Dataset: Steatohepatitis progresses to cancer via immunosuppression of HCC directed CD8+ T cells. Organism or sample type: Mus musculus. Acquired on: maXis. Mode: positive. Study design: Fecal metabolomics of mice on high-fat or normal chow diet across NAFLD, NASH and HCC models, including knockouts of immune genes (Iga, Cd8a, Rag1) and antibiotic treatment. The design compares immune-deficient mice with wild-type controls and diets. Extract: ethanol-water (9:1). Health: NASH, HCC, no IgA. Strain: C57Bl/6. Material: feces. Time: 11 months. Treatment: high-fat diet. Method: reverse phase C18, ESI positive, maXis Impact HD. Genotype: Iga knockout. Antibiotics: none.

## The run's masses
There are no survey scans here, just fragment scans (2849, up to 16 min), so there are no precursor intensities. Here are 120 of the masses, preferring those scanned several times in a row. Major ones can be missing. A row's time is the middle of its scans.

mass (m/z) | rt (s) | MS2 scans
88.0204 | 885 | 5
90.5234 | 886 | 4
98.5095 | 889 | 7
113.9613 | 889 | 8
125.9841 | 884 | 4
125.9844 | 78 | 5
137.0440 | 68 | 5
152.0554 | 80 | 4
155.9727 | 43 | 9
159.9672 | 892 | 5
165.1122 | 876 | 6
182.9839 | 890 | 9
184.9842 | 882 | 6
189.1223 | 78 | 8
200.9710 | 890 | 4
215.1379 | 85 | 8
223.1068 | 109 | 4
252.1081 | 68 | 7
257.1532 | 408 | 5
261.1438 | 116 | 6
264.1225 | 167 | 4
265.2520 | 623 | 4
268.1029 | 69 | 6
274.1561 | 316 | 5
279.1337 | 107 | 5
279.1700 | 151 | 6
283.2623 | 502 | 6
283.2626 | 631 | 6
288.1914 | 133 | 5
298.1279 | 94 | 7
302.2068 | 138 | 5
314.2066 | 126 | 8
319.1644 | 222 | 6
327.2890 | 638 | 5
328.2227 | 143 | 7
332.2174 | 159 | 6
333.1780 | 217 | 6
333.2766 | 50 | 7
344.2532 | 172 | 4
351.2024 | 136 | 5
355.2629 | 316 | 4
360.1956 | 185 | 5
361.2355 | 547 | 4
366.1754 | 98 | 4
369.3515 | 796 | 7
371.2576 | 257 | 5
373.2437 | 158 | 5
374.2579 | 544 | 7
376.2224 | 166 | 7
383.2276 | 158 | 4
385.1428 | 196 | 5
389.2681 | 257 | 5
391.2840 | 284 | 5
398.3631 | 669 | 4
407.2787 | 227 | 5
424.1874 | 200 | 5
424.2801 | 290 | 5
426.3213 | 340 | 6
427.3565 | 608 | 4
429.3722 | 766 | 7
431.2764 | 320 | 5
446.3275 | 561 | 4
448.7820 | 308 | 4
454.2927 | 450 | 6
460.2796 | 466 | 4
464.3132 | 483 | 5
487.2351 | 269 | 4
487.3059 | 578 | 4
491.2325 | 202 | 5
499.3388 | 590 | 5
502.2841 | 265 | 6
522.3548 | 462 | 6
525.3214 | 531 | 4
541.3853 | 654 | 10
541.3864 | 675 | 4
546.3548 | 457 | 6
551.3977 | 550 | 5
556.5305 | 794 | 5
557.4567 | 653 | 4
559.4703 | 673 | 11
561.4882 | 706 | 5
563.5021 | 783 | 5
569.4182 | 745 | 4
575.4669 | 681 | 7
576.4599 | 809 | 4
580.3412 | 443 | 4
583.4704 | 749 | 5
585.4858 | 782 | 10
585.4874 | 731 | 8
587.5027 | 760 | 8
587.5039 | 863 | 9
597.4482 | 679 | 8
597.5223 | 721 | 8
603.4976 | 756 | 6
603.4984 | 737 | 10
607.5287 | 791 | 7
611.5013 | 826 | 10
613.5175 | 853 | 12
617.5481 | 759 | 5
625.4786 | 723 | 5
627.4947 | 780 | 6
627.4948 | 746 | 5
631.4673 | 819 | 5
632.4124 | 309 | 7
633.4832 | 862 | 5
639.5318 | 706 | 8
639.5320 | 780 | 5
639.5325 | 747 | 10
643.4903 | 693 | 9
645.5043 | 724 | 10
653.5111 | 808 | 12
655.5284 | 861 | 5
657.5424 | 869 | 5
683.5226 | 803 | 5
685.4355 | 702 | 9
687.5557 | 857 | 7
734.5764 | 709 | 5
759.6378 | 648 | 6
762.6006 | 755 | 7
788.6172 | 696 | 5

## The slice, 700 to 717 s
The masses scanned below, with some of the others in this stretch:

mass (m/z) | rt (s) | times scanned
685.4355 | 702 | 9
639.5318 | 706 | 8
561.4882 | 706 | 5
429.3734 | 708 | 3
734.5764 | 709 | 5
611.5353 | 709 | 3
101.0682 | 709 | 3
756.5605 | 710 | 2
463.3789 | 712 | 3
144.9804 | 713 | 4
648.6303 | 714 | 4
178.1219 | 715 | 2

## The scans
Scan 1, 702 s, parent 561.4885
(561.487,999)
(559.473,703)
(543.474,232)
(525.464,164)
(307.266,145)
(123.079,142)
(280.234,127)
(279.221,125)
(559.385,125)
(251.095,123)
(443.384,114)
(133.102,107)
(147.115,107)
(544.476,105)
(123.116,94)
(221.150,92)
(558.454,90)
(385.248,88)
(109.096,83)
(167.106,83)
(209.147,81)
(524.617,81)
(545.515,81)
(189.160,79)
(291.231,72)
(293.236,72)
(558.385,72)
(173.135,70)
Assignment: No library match. Formula: undetermined. Neutral losses: H2O to 543.474, 2 H2O to 525.464. Fragments with one fitting formula: 167.106 C10H15O2+, 147.115 C11H15+, 123.116 C9H15+.

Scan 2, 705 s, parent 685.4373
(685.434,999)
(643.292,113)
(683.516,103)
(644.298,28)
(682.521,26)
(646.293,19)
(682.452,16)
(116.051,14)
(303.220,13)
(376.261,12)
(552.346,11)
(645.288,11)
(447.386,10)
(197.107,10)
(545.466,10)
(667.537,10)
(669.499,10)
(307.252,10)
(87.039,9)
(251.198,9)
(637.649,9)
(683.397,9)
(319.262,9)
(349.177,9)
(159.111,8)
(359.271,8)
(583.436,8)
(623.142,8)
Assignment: Tentative composition C42H63NaO4P+. This ion alone may not settle the call.

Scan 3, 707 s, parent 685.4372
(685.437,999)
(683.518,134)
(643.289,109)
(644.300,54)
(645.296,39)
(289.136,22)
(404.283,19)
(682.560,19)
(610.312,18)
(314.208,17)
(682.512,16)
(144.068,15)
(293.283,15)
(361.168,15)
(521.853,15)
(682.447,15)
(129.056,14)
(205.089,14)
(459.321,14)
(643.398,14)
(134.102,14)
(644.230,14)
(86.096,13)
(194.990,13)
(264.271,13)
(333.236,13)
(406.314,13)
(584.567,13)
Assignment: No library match. Formula: undetermined. Fragments with one fitting formula: 86.096 C5H12N+.

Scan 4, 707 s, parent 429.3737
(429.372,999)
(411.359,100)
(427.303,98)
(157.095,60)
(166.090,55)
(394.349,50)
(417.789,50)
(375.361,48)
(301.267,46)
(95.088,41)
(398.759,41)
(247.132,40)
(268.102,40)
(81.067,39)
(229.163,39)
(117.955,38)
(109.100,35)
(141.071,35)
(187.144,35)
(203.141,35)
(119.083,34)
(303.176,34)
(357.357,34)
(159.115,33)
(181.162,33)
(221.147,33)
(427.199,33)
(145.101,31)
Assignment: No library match. Formula: undetermined. Fragments with one fitting formula: 159.115 C12H15+, 145.101 C11H13+, 109.100 C8H13+.

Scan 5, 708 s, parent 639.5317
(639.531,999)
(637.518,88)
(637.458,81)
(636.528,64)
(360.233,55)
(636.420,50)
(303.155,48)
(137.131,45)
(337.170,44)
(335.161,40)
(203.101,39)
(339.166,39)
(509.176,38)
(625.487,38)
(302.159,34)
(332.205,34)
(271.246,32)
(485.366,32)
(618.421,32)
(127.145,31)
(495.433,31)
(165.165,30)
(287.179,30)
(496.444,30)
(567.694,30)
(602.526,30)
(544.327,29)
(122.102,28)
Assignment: Ion formula C40H72NaO4+; adduct and structure open. This ion alone may not settle the call.

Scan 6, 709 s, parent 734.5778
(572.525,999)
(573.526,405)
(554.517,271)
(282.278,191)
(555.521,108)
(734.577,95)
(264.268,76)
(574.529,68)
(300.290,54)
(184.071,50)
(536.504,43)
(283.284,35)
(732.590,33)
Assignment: Ion formula C40H80NO10+; adduct and structure open. This scan alone may not settle the call.

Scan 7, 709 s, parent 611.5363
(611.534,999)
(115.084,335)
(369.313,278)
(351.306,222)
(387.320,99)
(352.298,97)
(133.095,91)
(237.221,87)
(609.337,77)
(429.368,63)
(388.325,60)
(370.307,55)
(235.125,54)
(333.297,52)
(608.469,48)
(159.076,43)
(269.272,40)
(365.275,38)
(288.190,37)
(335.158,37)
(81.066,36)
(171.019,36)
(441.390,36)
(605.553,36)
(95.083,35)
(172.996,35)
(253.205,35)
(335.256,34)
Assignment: Ion formula C36H71N2O5+; adduct and structure open. This scan alone may not settle the call.

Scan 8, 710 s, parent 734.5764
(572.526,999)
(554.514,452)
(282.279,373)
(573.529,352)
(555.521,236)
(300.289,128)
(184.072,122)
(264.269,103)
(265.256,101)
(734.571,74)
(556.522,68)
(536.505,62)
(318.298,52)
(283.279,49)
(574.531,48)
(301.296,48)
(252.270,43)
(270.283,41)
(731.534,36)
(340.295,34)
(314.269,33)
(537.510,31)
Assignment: Ion formula C40H80NO10+; adduct and structure open. This scan alone may not settle the call.

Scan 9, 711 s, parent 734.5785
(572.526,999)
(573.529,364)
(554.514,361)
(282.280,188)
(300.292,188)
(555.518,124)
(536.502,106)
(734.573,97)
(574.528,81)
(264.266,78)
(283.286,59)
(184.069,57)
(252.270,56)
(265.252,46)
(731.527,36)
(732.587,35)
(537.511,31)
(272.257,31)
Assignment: Ion formula C40H80NO10+; adduct and structure open. This scan alone may not settle the call.

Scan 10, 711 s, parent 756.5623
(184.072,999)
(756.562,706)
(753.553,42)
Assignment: A weak lead: SM 36:5;O3, C41H75N2O7P, [M+NH4]+. This scan alone may not settle the call.
Peaks:
  756.562 C41H79N3O7P+ precursor
  184.072 C5H15NO4P+

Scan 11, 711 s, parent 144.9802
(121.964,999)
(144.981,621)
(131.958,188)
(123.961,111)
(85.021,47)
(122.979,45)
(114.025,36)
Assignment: Reads as inorganic or metal-containing ion.

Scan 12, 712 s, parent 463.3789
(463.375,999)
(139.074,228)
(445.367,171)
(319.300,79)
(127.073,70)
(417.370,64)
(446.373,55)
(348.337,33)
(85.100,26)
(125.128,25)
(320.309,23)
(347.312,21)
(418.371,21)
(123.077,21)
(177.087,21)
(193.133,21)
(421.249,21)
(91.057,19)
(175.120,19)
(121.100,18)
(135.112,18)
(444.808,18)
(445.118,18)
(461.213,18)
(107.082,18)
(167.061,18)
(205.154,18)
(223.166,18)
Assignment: Ion formula C29H51O4+; adduct and structure open. This scan alone may not settle the call.

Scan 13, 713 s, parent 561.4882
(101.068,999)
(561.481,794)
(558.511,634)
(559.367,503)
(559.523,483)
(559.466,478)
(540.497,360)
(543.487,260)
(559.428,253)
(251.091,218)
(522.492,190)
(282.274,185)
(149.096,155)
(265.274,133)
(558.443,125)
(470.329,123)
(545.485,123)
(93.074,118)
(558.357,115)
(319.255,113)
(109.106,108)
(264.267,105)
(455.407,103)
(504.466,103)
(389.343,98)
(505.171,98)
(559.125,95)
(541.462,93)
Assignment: Tentative composition C36H65O4+. This scan alone may not settle the call. Some main peaks are unassigned, so the spectrum may be mixed.

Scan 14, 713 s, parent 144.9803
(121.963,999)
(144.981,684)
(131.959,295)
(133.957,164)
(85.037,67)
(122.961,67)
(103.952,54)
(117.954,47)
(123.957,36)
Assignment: Reads as inorganic or metal-containing ion.

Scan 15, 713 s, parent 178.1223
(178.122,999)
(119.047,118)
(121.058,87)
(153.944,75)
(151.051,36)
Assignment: Tentative composition C11H16NO+.

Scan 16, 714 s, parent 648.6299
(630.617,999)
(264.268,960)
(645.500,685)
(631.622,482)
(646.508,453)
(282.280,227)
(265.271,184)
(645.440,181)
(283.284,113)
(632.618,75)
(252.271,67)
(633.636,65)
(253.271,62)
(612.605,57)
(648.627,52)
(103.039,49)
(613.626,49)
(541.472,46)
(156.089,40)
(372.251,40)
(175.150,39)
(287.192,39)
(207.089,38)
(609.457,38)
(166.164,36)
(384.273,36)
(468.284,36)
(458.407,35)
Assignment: Ion formula C42H82NO3+; adduct and structure open. This scan alone may not settle the call.

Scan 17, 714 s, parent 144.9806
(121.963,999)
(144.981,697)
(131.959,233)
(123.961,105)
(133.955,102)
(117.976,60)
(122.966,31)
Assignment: Reads as inorganic or metal-containing ion.

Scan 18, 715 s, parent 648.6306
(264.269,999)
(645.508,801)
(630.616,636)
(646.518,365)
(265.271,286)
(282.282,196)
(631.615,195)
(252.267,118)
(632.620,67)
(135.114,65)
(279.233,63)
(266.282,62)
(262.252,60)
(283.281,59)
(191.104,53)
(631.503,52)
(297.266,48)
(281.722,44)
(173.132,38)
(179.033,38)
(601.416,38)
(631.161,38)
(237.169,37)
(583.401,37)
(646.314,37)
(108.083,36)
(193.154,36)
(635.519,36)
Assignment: Ion formula C42H82NO3+; adduct and structure open. This scan alone may not settle the call.

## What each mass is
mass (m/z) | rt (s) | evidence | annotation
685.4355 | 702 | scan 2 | tentatively C42H63NaO4P+
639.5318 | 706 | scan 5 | probably C40H72NaO4+
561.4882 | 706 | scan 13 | tentatively C36H65O4+ (the spectrum may be mixed)
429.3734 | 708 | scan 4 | unknown
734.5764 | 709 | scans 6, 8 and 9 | probably C40H80NO10+
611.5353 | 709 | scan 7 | probably C36H71N2O5+
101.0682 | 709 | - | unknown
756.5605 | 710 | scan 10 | tentatively SM 36:5;O3, C41H75N2O7P [M+NH4]+
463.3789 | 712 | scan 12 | probably C29H51O4+
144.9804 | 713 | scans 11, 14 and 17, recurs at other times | probably an inorganic or metal-containing ion (perhaps background, or a peak's tail)
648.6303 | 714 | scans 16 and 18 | probably C42H82NO3+
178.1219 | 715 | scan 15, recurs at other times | tentatively C11H16NO+ (perhaps background, or a peak's tail)